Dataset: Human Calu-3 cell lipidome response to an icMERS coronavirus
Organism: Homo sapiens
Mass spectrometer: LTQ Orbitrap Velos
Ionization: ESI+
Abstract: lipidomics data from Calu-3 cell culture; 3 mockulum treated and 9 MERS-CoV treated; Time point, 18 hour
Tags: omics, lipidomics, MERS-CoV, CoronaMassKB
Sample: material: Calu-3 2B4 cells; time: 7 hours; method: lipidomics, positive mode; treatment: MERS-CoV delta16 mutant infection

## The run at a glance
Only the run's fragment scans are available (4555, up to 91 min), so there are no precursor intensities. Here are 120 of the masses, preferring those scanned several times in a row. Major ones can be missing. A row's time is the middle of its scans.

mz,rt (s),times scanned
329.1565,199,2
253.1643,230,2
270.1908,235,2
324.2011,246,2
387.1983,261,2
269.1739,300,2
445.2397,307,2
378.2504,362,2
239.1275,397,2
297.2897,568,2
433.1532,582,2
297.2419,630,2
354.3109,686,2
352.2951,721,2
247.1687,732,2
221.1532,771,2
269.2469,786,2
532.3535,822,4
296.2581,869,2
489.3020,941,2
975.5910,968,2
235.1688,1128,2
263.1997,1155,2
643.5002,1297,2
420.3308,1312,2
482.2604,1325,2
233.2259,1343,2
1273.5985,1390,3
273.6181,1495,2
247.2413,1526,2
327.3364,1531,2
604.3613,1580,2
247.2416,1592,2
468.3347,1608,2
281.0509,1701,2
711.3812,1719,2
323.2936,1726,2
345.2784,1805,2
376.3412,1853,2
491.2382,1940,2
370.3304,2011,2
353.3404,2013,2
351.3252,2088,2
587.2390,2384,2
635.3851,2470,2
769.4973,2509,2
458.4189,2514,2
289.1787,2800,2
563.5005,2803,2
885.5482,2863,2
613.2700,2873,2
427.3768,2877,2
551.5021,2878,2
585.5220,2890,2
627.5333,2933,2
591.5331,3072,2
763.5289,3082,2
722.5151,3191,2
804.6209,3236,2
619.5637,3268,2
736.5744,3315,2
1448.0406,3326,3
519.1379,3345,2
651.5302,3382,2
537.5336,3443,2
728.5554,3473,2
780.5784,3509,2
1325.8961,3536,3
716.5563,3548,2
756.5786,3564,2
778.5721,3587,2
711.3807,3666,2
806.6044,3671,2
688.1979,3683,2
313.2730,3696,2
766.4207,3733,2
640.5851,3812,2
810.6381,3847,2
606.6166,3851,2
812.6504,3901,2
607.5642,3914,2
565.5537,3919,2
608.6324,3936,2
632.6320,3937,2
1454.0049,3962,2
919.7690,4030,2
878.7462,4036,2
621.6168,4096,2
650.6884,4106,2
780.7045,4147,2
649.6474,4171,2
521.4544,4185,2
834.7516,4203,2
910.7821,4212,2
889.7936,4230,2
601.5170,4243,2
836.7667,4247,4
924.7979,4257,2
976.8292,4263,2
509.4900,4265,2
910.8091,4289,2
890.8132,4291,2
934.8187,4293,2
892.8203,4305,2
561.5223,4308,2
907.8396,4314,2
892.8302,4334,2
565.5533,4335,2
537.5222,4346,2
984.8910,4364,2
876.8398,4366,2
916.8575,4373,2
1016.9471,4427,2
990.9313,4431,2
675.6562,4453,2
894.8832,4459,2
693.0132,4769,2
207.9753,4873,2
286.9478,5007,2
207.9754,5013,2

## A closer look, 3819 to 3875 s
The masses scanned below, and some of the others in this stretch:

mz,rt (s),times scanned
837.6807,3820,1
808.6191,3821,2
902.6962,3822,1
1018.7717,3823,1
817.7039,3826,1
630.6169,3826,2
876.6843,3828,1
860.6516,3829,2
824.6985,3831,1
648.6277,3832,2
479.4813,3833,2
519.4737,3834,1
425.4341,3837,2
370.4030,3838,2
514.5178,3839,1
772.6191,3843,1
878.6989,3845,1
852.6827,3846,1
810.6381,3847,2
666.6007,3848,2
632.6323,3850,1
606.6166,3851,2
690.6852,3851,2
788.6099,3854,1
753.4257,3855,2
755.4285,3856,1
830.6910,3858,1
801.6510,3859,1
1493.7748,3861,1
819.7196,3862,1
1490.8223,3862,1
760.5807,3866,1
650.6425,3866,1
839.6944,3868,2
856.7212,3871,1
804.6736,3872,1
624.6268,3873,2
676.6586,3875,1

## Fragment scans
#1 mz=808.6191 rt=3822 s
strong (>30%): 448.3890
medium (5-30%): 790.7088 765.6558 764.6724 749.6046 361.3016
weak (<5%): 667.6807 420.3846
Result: Composition C47H87NO7P+; not identified further. A better scan would help confirm this.

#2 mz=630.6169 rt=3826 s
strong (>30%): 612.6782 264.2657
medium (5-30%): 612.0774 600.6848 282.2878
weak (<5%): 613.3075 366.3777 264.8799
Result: Tentative composition C42H80NO2+. Another ion of the same compound would help confirm this. Some main peaks are unassigned, so the spectrum may be mixed.

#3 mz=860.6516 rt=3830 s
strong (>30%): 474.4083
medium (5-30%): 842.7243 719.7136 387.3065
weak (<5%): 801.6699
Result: Tentative composition C51H91NO7P+.
Peak assignments: 387.3065 C29H39+

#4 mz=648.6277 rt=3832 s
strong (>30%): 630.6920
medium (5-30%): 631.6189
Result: Composition C42H82NO3+; not identified further. A better scan would help confirm this. Some main peaks are unassigned, so the spectrum may be mixed.

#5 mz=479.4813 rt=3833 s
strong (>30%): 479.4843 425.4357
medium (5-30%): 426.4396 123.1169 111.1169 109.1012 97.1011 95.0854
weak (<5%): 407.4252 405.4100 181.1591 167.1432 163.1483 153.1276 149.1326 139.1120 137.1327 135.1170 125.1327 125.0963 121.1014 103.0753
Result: Tentative composition C32H63O2+.
Peak assignments: 95.0854 C7H11+ | 97.1011 C7H13+ | 103.0753 C5H11O2+ | 109.1012 C8H13+ | 111.1169 C8H15+ | 123.1169 C9H15+ | 125.0963 C8H13O+ | 125.1327 C9H17+ | 135.1170 C10H15+ | 137.1327 C10H17+ | 139.1120 C9H15O+ | 149.1326 C11H17+ | 153.1276 C10H17O+ | 163.1483 C12H19+ | 167.1432 C11H19O+ | 405.4100 C28H53O+ | 407.4252 C28H55O+ | 425.4357 C28H57O2+ | 479.4843 C32H63O2+ (precursor)

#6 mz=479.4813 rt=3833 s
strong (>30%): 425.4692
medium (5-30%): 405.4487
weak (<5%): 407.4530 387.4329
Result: Tentative composition C32H63O2+. A better scan would help confirm this.

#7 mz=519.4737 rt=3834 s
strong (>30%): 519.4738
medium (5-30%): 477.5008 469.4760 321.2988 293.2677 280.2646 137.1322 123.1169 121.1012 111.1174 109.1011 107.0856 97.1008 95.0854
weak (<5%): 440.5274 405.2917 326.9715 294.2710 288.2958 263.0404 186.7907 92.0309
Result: Tentative composition C32H64NaO3+. Another ion of the same compound would help confirm this.
Peak assignments: 95.0854 C7H11+ | 97.1008 C7H13+ | 107.0856 C8H11+ | 109.1011 C8H13+ | 111.1174 C8H15+ | 121.1012 C9H13+ | 123.1169 C9H15+ | 137.1322 C10H17+ | 519.4738 C32H64NaO3+ (precursor)

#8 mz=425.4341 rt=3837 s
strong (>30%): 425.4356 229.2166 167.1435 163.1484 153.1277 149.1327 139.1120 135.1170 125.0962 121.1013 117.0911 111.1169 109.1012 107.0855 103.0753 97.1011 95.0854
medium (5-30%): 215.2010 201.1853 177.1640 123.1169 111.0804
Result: [M+H]+ of C28H56O2; a weak lead is methyl heptacosanoate, CCCCCCCCCCCCCCCCCCCCCCCCCCC(=O)OC or something close to it.
Peak assignments: 95.0854 C7H11+ | 97.1011 C7H13+ | 103.0753 C5H11O2+ | 107.0855 C8H11+ | 109.1012 C8H13+ | 111.0804 C7H11O+ | 111.1169 C8H15+ | 117.0911 C6H13O2+ | 121.1013 C9H13+ | 123.1169 C9H15+ | 125.0962 C8H13O+ | 135.1170 C10H15+ | 139.1120 C9H15O+ | 149.1327 C11H17+ | 153.1277 C10H17O+ | 163.1484 C12H19+ | 167.1435 C11H19O+ | 177.1640 C13H21+ | 201.1853 C12H25O2+ | 215.2010 C13H27O2+ | 229.2166 C14H29O2+ | 425.4356 C28H57O2+ (precursor)
Ranked candidates for C28H56O2 [M+H]+: methyl heptacosanoate, CCCCCCCCCCCCCCCCCCCCCCCCCCC(=O)OC: 0.27 | ethyl hexacosanoate, CCCCCCCCCCCCCCCCCCCCCCCCCC(=O)OCC: 0.04 | octacosanoate, CCCCCCCCCCCCCCCCCCCCCCCCCCCC(=O)O: 0.03 | not listed: 0.66

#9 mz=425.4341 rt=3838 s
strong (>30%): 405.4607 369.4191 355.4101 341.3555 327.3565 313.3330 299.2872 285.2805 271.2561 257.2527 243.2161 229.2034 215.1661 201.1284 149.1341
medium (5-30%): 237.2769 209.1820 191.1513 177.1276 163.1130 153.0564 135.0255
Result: Tentative composition C28H57O2+. Some main peaks are unassigned, so the spectrum may be mixed.

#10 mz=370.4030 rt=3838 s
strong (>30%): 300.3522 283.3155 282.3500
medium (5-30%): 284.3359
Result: Composition C24H52NO+; not identified further. A better scan would help confirm this. Some main peaks are unassigned, so the spectrum may be mixed.

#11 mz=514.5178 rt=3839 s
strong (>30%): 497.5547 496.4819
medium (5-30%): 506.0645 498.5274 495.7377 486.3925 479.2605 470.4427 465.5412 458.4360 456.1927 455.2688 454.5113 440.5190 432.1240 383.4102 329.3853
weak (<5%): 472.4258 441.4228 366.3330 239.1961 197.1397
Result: Tentative composition C32H68NO3+. A better scan would help confirm this.

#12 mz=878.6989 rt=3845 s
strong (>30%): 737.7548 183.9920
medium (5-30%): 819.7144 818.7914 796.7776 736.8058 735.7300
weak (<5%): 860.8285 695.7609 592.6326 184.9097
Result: Tentative composition C52H97NO7P+. Another ion of the same compound would help confirm this.

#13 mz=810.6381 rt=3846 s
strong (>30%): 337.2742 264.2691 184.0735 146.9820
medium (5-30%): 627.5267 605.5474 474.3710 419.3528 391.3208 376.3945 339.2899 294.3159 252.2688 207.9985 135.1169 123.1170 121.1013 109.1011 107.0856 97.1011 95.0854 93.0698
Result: Tentative composition C47H89NO7P+.
Peak assignments: 93.0698 C7H9+ | 95.0854 C7H11+ | 97.1011 C7H13+ | 107.0856 C8H11+ | 109.1011 C8H13+ | 121.1013 C9H13+ | 123.1170 C9H15+ | 135.1169 C10H15+ | 184.0735 C5H15NO4P+ | 252.2688 C17H34N+ | 264.2691 C18H34N+ | 294.3159 C20H40N+ | 337.2742 C21H37O3+ | 339.2899 C21H39O3+ | 376.3945 C26H50N+ | 391.3208 C25H43O3+ | 419.3528 C27H47O3+ | 474.3710 C26H53NO4P+

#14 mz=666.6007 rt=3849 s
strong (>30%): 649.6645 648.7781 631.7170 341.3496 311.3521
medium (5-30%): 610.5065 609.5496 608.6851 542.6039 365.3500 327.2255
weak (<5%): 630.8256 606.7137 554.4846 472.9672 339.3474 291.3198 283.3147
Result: Composition C41H80NO5+; not identified further. A better scan would help confirm this. Some main peaks are unassigned, so the spectrum may be mixed.

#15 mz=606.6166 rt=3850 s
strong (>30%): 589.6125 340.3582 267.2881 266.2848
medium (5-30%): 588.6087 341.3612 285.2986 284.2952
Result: Ion C40H80NO2+, likely [M+H]+ of C40H79NO2; structure open.
Peak assignments: 266.2848 C18H36N+ | 284.2952 C18H38NO+ | 340.3582 C22H46NO+ | 588.6087 C40H78NO+

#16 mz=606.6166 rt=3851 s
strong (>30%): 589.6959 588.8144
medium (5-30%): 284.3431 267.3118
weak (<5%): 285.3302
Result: Composition C40H80NO2+; not identified further. A better scan would help confirm this. Some main peaks are unassigned, so the spectrum may be mixed.

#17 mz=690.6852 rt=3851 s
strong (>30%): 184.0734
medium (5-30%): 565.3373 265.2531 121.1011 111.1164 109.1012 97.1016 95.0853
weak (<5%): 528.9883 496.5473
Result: By mass alone: 121.1011 C9H13+, 111.1164 C8H15+, 109.1012 C8H13+, 97.1016 C7H13+, 95.0853 C7H11+. Formula: undetermined. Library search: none.

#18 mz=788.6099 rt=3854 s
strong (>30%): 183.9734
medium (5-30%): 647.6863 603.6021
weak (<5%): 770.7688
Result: Tentative composition C44H87NO8P+. A better scan would help confirm this. Some main peaks are unassigned, so the spectrum may be mixed.

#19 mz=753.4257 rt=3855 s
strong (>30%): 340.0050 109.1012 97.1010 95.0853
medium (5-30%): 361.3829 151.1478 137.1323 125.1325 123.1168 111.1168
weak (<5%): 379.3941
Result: By mass alone: 151.1478 C11H19+, 137.1323 C10H17+, 125.1325 C9H17+, 123.1168 C9H15+, 111.1168 C8H15+, 109.1012 C8H13+, 97.1010 C7H13+, 95.0853 C7H11+. Formula: undetermined. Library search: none.

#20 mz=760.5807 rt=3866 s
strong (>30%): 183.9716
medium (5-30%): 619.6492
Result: Composition C42H83NO8P+; not identified further. A better scan would help confirm this. Some main peaks are unassigned, so the spectrum may be mixed.

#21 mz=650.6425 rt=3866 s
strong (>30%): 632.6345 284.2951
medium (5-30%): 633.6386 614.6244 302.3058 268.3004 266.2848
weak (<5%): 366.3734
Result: A weak lead: Cer 42:1;O2, C42H83NO3, [M+H]+.
Peak assignments: 266.2848 C18H36N+ | 268.3004 C18H38N+ | 284.2951 C18H38NO+ | 302.3058 C18H40NO2+ | 614.6244 C42H80NO+ | 632.6345 C42H82NO2+

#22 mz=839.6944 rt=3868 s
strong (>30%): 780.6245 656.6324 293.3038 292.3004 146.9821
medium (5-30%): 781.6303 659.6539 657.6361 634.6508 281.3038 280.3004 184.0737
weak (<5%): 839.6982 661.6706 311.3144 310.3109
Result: A weak lead: SM 42:0;O2, C47H97N2O6P, [M+Na]+.
Peak assignments: 146.9821 C2H5NaO4P+ | 280.3004 C19H38N+ | 292.3004 C20H38N+ | 310.3109 C20H40NO+ | 634.6508 C42H84NO2+ | 780.6245 C44H88NNaO6P+ | 839.6982 C47H97N2NaO6P+ (precursor)

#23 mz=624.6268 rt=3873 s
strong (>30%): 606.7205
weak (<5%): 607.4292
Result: Composition C40H82NO3+; not identified further. A better scan would help confirm this. Some main peaks are unassigned, so the spectrum may be mixed.

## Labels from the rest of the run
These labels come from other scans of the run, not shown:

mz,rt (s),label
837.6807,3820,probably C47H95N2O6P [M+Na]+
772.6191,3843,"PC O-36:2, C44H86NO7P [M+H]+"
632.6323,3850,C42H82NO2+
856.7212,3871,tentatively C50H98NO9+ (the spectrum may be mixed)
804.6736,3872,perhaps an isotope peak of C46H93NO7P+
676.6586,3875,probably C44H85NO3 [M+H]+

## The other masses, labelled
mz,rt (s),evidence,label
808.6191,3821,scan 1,probably C47H87NO7P+
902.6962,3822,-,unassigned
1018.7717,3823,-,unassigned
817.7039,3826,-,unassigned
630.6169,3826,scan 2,tentatively C42H80NO2+ (the spectrum may be mixed)
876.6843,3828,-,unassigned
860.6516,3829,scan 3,tentatively C51H91NO7P+
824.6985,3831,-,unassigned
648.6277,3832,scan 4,probably C42H82NO3+ (the spectrum may be mixed)
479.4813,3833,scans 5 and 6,tentatively C32H63O2+
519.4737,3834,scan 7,tentatively C32H64NaO3+
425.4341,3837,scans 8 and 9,"tentatively methyl heptacosanoate or an isomer, C28H56O2 [M+H]+"
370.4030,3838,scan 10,probably C24H52NO+ (the spectrum may be mixed)
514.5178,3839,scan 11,tentatively C32H68NO3+
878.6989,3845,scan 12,tentatively C52H97NO7P+
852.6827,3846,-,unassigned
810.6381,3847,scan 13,tentatively C47H89NO7P+
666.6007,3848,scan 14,probably C41H80NO5+ (the spectrum may be mixed)
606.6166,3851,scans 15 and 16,probably C40H79NO2 [M+H]+
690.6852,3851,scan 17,unassigned
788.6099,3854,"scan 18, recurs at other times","tentatively C44H87NO8P+ (the spectrum may be mixed) (perhaps background, or a peak's tail)"
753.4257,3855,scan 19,unassigned
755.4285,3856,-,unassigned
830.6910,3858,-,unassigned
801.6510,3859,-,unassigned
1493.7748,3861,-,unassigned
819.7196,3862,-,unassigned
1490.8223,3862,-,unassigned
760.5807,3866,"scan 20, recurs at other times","probably C42H83NO8P+ (the spectrum may be mixed) (perhaps background, or a peak's tail)"
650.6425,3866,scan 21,"tentatively Cer 42:1;O2, C42H83NO3 [M+H]+"
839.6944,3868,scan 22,"tentatively SM 42:0;O2, C47H97N2O6P [M+Na]+"
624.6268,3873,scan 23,probably C40H82NO3+ (the spectrum may be mixed)